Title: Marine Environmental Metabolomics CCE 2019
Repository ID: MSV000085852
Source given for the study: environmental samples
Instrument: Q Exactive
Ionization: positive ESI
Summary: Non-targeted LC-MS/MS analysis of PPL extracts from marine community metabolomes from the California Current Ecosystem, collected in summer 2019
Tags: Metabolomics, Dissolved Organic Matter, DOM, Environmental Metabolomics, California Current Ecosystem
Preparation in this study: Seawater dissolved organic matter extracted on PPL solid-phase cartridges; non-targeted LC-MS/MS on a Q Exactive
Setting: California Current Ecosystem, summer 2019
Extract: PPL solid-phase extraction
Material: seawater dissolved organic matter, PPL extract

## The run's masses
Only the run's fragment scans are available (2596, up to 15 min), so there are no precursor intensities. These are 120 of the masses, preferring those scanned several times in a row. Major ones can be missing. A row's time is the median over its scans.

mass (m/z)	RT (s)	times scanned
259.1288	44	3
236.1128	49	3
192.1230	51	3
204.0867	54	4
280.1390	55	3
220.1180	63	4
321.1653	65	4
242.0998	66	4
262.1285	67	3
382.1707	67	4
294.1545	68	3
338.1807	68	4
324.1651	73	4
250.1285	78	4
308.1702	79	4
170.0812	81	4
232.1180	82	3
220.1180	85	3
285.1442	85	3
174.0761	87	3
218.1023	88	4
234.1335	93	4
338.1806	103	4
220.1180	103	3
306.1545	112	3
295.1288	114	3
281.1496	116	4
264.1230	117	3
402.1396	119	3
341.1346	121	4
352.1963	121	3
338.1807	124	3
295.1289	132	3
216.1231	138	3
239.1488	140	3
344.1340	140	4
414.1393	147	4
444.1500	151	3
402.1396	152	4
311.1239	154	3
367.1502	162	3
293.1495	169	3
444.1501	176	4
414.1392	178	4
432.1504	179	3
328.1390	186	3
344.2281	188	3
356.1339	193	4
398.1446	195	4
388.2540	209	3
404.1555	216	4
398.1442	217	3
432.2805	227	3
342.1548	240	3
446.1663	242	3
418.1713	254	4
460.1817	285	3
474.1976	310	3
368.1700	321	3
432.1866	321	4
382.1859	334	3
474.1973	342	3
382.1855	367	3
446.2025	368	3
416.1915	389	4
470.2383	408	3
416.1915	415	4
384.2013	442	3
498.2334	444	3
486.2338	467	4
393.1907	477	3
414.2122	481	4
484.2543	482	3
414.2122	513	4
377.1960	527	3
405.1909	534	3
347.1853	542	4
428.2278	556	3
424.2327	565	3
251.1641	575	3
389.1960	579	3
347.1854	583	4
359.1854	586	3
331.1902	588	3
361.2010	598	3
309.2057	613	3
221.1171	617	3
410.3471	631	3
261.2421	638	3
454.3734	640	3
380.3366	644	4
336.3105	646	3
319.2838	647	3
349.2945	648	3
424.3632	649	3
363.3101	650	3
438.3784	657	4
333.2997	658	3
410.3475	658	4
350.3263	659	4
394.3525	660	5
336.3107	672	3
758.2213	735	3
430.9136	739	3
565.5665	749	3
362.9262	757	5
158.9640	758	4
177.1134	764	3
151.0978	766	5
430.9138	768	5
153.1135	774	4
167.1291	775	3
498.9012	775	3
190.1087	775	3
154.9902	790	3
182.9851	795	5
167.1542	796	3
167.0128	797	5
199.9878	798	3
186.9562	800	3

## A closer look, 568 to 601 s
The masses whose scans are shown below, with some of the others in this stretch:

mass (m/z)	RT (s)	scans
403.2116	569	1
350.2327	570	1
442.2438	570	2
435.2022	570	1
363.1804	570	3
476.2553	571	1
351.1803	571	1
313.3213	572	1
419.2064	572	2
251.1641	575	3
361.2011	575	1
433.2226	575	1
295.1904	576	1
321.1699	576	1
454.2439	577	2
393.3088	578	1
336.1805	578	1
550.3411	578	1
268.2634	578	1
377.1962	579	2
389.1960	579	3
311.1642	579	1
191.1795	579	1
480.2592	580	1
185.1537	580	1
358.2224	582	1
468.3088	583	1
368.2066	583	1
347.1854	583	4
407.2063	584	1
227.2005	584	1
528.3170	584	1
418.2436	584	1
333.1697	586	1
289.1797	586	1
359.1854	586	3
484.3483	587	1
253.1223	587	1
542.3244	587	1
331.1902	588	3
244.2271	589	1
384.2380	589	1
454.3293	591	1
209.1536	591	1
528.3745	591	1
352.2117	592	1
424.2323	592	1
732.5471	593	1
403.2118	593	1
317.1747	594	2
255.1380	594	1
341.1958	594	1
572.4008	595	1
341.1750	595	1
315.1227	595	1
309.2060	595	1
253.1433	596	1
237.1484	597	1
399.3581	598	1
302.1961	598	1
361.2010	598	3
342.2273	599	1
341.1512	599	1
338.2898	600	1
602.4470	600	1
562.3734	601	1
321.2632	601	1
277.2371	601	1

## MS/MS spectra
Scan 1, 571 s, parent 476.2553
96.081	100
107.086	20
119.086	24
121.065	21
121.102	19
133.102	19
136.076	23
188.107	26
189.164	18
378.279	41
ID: Losses from the precursor: H3PO4 to 378.279. Small ions: 136.076 C8H10NO+, 133.102 C10H13+, 121.102 C9H13+, 121.065 C8H9O+, 119.086 C9H11+, 107.086 C8H11+, 96.081 C6H10N+. Formula: undetermined. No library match.

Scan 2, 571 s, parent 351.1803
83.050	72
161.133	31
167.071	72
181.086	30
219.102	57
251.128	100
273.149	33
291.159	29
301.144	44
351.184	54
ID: Small ions: 161.133 C12H17+, 83.050 C5H7O+. Formula: undetermined. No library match.

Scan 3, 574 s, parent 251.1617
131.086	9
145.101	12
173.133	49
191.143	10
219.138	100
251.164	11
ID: Ion formula C13H24NaO3+; adduct and structure open. This ion alone may not settle the call. Some main peaks are unassigned, so the spectrum may be mixed.

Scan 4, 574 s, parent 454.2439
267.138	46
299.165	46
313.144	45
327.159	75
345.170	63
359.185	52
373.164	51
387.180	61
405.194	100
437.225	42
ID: Likely formula C23H32O8 ([M+NH4]+, ion C23H36NO8+).

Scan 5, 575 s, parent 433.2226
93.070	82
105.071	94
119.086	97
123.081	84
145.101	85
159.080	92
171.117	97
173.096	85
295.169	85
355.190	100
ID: Likely formula C24H32O7 ([M+H]+, ion C24H33O7+). Estimated probability 0.82.
Fragment ions: 93.070 C7H9+; 105.071 C8H9+; 119.086 C9H11+; 123.081 C8H11O+; 145.101 C11H13+; 159.080 C11H11O+; 171.117 C13H15+; 173.096 C12H13O+; 295.169 C20H23O2+

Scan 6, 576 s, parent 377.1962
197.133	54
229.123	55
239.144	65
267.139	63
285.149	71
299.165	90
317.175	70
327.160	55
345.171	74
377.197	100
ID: Likely formula C21H28O6 ([M+H]+, ion C21H29O6+). Estimated probability 0.88.
Fragment ions: 197.133 C15H17+; 229.123 C15H17O2+; 239.144 C17H19O+; 267.139 C18H19O2+; 285.149 C18H21O3+ (loss of C3H8O3); 299.165 C19H23O3+ (loss of C2H6O3); 317.175 C19H25O4+ (loss of C2H4O2); 327.160 C20H23O4+; 345.171 C20H25O5+ (loss of CH4O); 377.197 C21H29O6+ precursor

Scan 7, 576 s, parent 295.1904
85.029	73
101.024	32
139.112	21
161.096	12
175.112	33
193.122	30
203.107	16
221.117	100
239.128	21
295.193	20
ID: Likely formula C17H26O4 ([M+H]+, ion C17H27O4+). Estimated probability 0.87.
Fragment ions: 85.029 C4H5O2+; 101.024 C4H5O3+; 139.112 C9H15O+; 161.096 C11H13O+; 175.112 C12H15O+; 193.122 C12H17O2+; 221.117 C13H17O3+ (loss of C4H10O); 239.128 C13H19O4+ (loss of C4H8); 295.193 C17H27O4+ precursor

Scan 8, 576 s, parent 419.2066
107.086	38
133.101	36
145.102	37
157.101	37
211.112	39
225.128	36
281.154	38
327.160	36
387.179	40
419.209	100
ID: Appears at about the same time as scan 4, and the two masses fit one molecule, C23H32O8, as [M+NH4]+ there and [M+H-H2O]+ here. So this ion is probably C23H31O7+.
Fragment ions: 107.086 C8H11+; 133.101 C10H13+; 145.102 C11H13+; 157.101 C12H13+; 211.112 C15H15O+; 225.128 C16H17O+; 281.154 C19H21O2+; 327.160 C20H23O4+ (loss of C3H8O3); 419.209 C23H31O7+ precursor

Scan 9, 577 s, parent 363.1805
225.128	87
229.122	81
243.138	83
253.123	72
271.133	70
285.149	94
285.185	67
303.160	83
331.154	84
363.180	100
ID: Likely formula C20H26O6 ([M+H]+, ion C20H27O6+). Estimated probability 0.82.
Fragment ions: 225.128 C16H17O+; 243.138 C16H19O2+; 253.123 C17H17O2+; 271.133 C17H19O3+ (loss of C3H8O3); 285.149 C18H21O3+ (loss of C2H6O3); 285.185 C19H25O2+ (loss of CH2O4); 303.160 C18H23O4+ (loss of C2H4O2); 363.180 C20H27O6+ precursor

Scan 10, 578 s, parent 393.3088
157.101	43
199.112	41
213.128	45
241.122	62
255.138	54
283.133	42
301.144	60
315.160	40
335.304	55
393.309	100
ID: Best ion formula, uncertain: C21H42N2NaO3+. A better scan would help confirm this.

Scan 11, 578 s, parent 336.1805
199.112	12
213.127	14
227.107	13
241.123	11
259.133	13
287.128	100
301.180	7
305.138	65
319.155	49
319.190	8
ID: Likely formula C18H22O5 ([M+NH4]+, ion C18H26NO5+).

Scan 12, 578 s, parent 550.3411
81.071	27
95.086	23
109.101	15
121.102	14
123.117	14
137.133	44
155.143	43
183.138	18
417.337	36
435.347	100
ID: Likely formula C27H48O8S ([M+NH4]+, ion C27H52NO8S+). Estimated probability 0.87.
Fragment ions: 81.071 C6H9+; 95.086 C7H11+; 109.101 C8H13+; 121.102 C9H13+; 123.117 C9H15+; 137.133 C10H17+; 155.143 C10H19O+; 183.138 C11H19O2+

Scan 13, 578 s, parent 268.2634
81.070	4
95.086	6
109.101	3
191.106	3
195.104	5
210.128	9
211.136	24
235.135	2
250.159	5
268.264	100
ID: Ion formula C17H34NO+; adduct and structure open. A better scan would help confirm this.

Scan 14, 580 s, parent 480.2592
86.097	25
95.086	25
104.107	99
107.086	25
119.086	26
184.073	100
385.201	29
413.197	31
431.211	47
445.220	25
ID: Small ions: 119.086 C9H11+, 107.086 C8H11+, 104.107 C5H14NO+, 95.086 C7H11+, 86.097 C5H12N+. Formula: undetermined. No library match.

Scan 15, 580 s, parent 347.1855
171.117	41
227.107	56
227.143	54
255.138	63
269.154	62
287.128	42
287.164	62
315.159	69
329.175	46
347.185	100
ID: Ion formula C20H27O5+; adduct and structure open. Estimated probability 1.00.
Fragment ions: 171.117 C13H15+; 227.107 C15H15O2+; 255.138 C17H19O2+ (loss of C3H8O3); 269.154 C18H21O2+ (loss of C2H6O3); 287.164 C18H23O3+ (loss of C2H4O2); 347.185 C20H27O5+ precursor

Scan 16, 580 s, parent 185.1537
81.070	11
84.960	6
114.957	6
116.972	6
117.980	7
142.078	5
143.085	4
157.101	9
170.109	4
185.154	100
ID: Likely formula C11H20O2 ([M+H]+, ion C11H21O2+).

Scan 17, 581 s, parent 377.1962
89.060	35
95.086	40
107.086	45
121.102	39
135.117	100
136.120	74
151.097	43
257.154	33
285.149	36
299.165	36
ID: Likely formula C21H28O6 ([M+H]+, ion C21H29O6+). Estimated probability 0.86.
Fragment ions: 95.086 C7H11+; 107.086 C8H11+; 121.102 C9H13+; 135.117 C10H15+; 151.097 C6H15O4+; 257.154 C17H21O2+; 285.149 C18H21O3+ (loss of C3H8O3); 299.165 C19H23O3+ (loss of C2H6O3)

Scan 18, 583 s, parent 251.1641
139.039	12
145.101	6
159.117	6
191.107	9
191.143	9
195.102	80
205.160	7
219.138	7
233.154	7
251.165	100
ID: Likely formula C15H22O3 ([M+H]+, ion C15H23O3+). Estimated probability 0.87.
Fragment ions: 139.039 C7H7O3+; 145.101 C11H13+; 159.117 C12H15+ (loss of C3H8O3); 191.107 C12H15O2+ (loss of C3H8O); 191.143 C13H19O+ (loss of C2H4O2); 195.102 C11H15O3+ (loss of C4H8); 205.160 C14H21O+ (loss of CH2O2); 219.138 C14H19O2+ (loss of CH4O); 233.154 C15H21O2+ (loss of H2O); 251.165 C15H23O3+ precursor

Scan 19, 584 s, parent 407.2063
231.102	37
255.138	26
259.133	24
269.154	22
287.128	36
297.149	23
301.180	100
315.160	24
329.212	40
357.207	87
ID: Likely formula C22H30O7 ([M+H]+, ion C22H31O7+). Estimated probability 0.84.
Fragment ions: 231.102 C14H15O3+; 255.138 C17H19O2+; 259.133 C16H19O3+; 269.154 C18H21O2+; 287.128 C17H19O4+; 297.149 C19H21O3+; 315.160 C19H23O4+ (loss of C3H8O3); 329.212 C21H29O3+ (loss of CH2O4)

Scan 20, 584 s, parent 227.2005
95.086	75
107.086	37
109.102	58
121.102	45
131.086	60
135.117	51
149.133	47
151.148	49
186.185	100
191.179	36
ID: Likely formula C14H26O2 ([M+H]+, ion C14H27O2+).

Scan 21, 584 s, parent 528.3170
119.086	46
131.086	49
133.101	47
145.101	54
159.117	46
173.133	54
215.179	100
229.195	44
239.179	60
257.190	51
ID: Best ion formula, uncertain: C27H46NO9+. Estimated probability 0.60.
Fragment ions: 119.086 C9H11+; 131.086 C10H11+; 133.101 C10H13+; 145.101 C11H13+; 159.117 C12H15+; 173.133 C13H17+; 215.179 C16H23+; 229.195 C17H25+; 239.179 C18H23+

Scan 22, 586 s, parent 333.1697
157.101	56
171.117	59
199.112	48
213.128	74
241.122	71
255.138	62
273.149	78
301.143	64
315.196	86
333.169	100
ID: Ion formula C19H25O5+; adduct and structure open. Estimated probability 1.00.
Fragment ions: 157.101 C12H13+; 171.117 C13H15+; 199.112 C14H15O+; 213.128 C15H17O+; 241.122 C16H17O2+ (loss of C3H8O3); 273.149 C17H21O3+ (loss of C2H4O2); 333.169 C19H25O5+ precursor

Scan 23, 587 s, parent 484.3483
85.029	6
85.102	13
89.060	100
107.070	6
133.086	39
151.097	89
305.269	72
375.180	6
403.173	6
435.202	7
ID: [M+NH4]+ of C23H46O9; a weak lead is CCCCCCCCCCCOCCOCCOCCOC1OC(CO)C(O)C(O)C1O or something close to it. Estimated probability 0.55.
Fragment ions: 85.029 C4H5O2+; 85.102 C6H13+; 89.060 C4H9O2+; 107.070 C4H11O3+; 133.086 C6H13O3+; 151.097 C6H15O4+

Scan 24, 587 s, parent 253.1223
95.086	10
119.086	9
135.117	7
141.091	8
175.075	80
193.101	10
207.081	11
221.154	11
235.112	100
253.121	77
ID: Losses from the precursor: H2O to 235.112, C2H6O to 207.081, C2H4O2 to 193.101, C6H6 to 175.075. Small ions: 119.086 C9H11+, 95.086 C7H11+. Formula: undetermined. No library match.

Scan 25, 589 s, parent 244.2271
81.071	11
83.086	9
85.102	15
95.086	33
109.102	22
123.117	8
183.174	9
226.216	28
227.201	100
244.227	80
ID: [M+H]+ of C14H29NO2; a weak lead is N-lauroylethanolamine, CCCCCCCCCCCC(=O)NCCO or something close to it. Estimated probability 0.52.
Fragment ions: 81.071 C6H9+; 83.086 C6H11+; 85.102 C6H13+; 95.086 C7H11+; 109.102 C8H13+; 123.117 C9H15+; 183.174 C12H23O+ (loss of C2H7NO); 226.216 C14H28NO+ (loss of H2O); 227.201 C14H27O2+ (loss of NH3); 244.227 C14H30NO2+ precursor

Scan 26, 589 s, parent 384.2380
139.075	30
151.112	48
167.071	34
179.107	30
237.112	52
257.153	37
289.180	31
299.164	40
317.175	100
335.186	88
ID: Likely formula C20H30O6 ([M+NH4]+, ion C20H34NO6+). Estimated probability 0.99.
Fragment ions: 139.075 C8H11O2+; 151.112 C10H15O+; 167.071 C9H11O3+; 179.107 C11H15O2+; 289.180 C18H25O3+; 335.186 C19H27O5+

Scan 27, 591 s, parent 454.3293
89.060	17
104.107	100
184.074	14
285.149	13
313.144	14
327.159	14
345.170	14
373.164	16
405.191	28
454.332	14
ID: Likely formula C22H48NO6P ([M+H]+, ion C22H49NO6P+). A better scan would help confirm this. Estimated probability 0.90.
Fragment ions: 104.107 C5H14NO+; 184.074 C5H15NO4P+; 454.332 C22H49NO6P+ precursor

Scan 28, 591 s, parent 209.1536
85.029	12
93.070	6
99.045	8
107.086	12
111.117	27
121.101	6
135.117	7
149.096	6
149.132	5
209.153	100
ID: Likely formula C13H20O2 ([M+H]+, ion C13H21O2+). Estimated probability 0.73.
Fragment ions: 85.029 C4H5O2+; 93.070 C7H9+; 99.045 C5H7O2+; 107.086 C8H11+; 111.117 C8H15+ (loss of C5H6O2); 121.101 C9H13+ (loss of C4H8O2); 135.117 C10H15+ (loss of C3H6O2); 149.096 C10H13O+ (loss of C3H8O); 149.132 C11H17+ (loss of C2H4O2); 209.153 C13H21O2+ precursor

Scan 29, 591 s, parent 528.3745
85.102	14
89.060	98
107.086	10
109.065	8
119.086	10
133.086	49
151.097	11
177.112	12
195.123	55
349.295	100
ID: Likely formula C25H50O10 ([M+NH4]+, ion C25H54NO10+). Estimated probability 0.97.
Fragment ions: 85.102 C6H13+; 89.060 C4H9O2+; 107.086 C8H11+; 109.065 C7H9O+; 119.086 C9H11+; 133.086 C6H13O3+; 151.097 C6H15O4+; 177.112 C8H17O4+; 195.123 C8H19O5+
Structure candidates for C25H50O10 [M+NH4]+, most likely first: CCCCCCCCCCCOCCOCCOCCOCCOC1OC(CO)C(O)C(O)C1O (in silico) 10%; something else 90%

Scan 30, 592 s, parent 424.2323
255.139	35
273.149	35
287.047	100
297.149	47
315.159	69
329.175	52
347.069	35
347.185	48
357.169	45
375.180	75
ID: Likely formula C22H30O7 ([M+NH4]+, ion C22H34NO7+).

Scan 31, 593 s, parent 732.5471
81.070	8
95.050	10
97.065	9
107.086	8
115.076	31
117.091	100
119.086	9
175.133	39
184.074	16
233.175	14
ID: [M+NH4]+ of C36H74O13; best candidate, uncertain: PPG (12), CC(O)COC(C)COC(C)COC(C)COC(C)COC(C)COC(C)COC(C)COC(C)COC(C)COC(C)COC(C)CO. Estimated probability 0.64.
Fragment ions: 81.070 C6H9+; 95.050 C6H7O+; 97.065 C6H9O+; 107.086 C8H11+; 115.076 C6H11O2+; 117.091 C6H13O2+; 119.086 C9H11+; 175.133 C9H19O3+; 233.175 C12H25O4+
Structure candidates for C36H74O13 [M+NH4]+, most likely first: PPG (12), CC(O)COC(C)COC(C)COC(C)COC(C)COC(C)COC(C)COC(C)COC(C)COC(C)COC(C)COC(C)CO 64%; OCCCOCCCOCCCOCCCOCCCOCCCOCCCOCCCOCCCOCCCOCCCOCCCO 5%; something else 31%

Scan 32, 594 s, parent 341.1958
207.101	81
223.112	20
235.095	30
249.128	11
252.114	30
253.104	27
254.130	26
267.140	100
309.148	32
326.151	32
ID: Ion formula C18H29O6+; adduct and structure open. A better scan would help confirm this.

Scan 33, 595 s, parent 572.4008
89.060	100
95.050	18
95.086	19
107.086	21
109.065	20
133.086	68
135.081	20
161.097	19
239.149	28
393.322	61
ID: Best ion formula, uncertain: C27H58NO11+. This spectrum alone may not be enough to confirm it. Estimated probability 0.60.
Fragment ions: 89.060 C4H9O2+; 95.050 C6H7O+; 95.086 C7H11+; 107.086 C8H11+; 109.065 C7H9O+; 133.086 C6H13O3+; 135.081 C9H11O+; 161.097 C11H13O+; 239.149 C10H23O6+; 393.322 C21H45O6+

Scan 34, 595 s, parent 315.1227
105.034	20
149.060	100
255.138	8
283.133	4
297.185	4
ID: Likely Diethylene glycol dibenzoate, O=C(OCCOCCOC(=O)c1ccccc1)c1ccccc1 or a close isomer (C18H18O5, [M+H]+). Estimated probability 0.77.
Fragment ions: 105.034 C7H5O+; 149.060 C9H9O2+
Structure candidates for C18H18O5 [M+H]+, most likely first: Diethylene glycol dibenzoate, O=C(OCCOCCOC(=O)c1ccccc1)c1ccccc1 30%; something else 70%

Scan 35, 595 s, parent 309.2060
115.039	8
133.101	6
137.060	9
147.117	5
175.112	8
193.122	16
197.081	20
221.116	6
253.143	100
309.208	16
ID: Likely formula C18H28O4 ([M+H]+, ion C18H29O4+). Estimated probability 0.84.
Fragment ions: 115.039 C5H7O3+; 133.101 C10H13+; 137.060 C8H9O2+; 147.117 C11H15+; 175.112 C12H15O+; 193.122 C12H17O2+; 197.081 C10H13O4+; 253.143 C14H21O4+ (loss of C4H8); 309.208 C18H29O4+ precursor

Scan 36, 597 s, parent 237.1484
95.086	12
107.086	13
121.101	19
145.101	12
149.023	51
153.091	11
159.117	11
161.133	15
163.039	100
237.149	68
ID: Ion formula C14H21O3+; adduct and structure open.

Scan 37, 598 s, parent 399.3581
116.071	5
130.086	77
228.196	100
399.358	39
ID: Likely formula C23H46N2O3 ([M+H]+, ion C23H47N2O3+). Estimated probability 0.89.
Fragment ions: 116.071 C5H10NO2+; 130.086 C6H12NO2+; 228.196 C13H26NO2+; 399.358 C23H47N2O3+ precursor

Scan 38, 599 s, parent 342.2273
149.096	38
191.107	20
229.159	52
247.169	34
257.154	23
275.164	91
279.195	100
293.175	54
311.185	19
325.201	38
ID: Likely formula C18H28O5 ([M+NH4]+, ion C18H32NO5+).

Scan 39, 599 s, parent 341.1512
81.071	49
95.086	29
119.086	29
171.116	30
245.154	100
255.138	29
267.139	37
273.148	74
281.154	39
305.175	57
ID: Reads as calcium adduct ion (CaC15H27NO5+). Estimated probability 0.52.

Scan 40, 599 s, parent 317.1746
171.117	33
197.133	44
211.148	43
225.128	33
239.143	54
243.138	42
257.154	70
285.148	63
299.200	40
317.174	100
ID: Ion formula C19H25O4+; adduct and structure open. Estimated probability 1.00.
Fragment ions: 171.117 C13H15+; 197.133 C15H17+; 225.128 C16H17O+ (loss of C3H8O3); 239.143 C17H19O+ (loss of C2H6O3); 317.174 C19H25O4+ precursor

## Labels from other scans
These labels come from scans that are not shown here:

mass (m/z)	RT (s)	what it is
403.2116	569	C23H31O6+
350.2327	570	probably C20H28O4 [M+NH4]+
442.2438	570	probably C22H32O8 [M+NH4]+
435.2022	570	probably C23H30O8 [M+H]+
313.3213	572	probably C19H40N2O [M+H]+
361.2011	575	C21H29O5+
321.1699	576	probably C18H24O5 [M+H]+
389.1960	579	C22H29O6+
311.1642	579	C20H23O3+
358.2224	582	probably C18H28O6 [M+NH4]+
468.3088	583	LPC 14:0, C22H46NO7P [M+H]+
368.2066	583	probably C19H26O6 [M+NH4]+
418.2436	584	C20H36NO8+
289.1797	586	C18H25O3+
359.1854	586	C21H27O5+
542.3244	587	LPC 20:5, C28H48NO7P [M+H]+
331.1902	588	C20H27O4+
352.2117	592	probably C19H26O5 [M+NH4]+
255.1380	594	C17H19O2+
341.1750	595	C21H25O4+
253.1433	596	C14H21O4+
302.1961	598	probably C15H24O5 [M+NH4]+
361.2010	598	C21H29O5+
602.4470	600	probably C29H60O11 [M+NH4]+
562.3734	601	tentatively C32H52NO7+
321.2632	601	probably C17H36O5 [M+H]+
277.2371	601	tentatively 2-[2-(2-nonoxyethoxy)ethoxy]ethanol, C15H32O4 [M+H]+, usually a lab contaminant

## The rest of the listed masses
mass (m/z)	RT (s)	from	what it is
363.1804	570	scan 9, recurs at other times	probably C20H26O6 [M+H]+ (perhaps background, or a peak's tail)
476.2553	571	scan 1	unknown
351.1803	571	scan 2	unknown
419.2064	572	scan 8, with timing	probably [M+H-H2O]+ of the molecule that gives 454.2439 (C23H32O8)
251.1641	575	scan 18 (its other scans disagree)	probably C15H22O3 [M+H]+
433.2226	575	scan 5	probably C24H32O7 [M+H]+
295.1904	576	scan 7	probably C17H26O4 [M+H]+
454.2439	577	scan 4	probably C23H32O8 [M+NH4]+
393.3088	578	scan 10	tentatively C21H42N2NaO3+
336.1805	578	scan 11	probably C18H22O5 [M+NH4]+
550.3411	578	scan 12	probably C27H48O8S [M+NH4]+
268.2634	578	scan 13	probably C17H34NO+
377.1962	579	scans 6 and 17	probably C21H28O6 [M+H]+
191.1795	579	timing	probably [M+H-2H2O]+ of the molecule that gives 227.2005 (C14H26O2)
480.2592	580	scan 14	unknown
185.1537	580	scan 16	probably C11H20O2 [M+H]+
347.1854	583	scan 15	C20H27O5+
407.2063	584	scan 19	probably C22H30O7 [M+H]+
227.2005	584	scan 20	probably C14H26O2 [M+H]+
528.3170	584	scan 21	tentatively C27H46NO9+
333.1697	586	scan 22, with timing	probably [M+H-H2O]+ of the molecule that gives 368.2066 (C19H26O6)
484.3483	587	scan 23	tentatively CCCCCCCCCCCOCCOCCOCCOC1OC(CO)C(O)C(O)C1O or an isomer, C23H46O9 [M+NH4]+, usually a lab contaminant
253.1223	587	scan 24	unknown
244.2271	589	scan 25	tentatively N-lauroylethanolamine or an isomer, C14H29NO2 [M+H]+
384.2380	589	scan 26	probably C20H30O6 [M+NH4]+
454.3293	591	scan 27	probably C22H48NO6P [M+H]+
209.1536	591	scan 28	probably C13H20O2 [M+H]+
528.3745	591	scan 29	probably C25H50O10 [M+NH4]+
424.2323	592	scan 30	probably C22H30O7 [M+NH4]+
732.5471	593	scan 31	tentatively PPG (12), C36H74O13 [M+NH4]+, usually a lab contaminant
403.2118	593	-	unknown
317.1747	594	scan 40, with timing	probably [M+H-H2O]+ of the molecule that gives 352.2117 (C19H26O5)
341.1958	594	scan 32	probably C18H29O6+
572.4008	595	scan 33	tentatively C27H58NO11+
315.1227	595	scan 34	likely Diethylene glycol dibenzoate or an isomer, C18H18O5 [M+H]+, usually a lab contaminant
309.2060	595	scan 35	probably C18H28O4 [M+H]+
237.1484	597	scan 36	probably C14H21O3+
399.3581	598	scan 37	probably C23H46N2O3 [M+H]+
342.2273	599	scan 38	probably C18H28O5 [M+NH4]+
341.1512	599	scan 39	probably a calcium adduct ion
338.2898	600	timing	probably [M+NH4]+ of the molecule that gives 321.2632 (C17H36O5)

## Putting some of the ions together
- At 577 s, 2 masses probably come from one molecule, C23H32O8: 454.2439 [M+NH4]+ and 419.2064 [M+H-H2O]+.
- At 583 s, 2 masses probably come from one molecule, C19H26O6: 368.2066 [M+NH4]+ and 333.1697 [M+H-H2O]+.
- At 584 s, 2 masses probably come from one molecule, C14H26O2: 227.2005 [M+H]+ and 191.1795 [M+H-2H2O]+.
- At 592 s, 2 masses probably come from one molecule, C19H26O5: 352.2117 [M+NH4]+ and 317.1747 [M+H-H2O]+.
- At 601 s, 2 masses probably come from one molecule, C17H36O5: 321.2632 [M+H]+ and 338.2898 [M+NH4]+.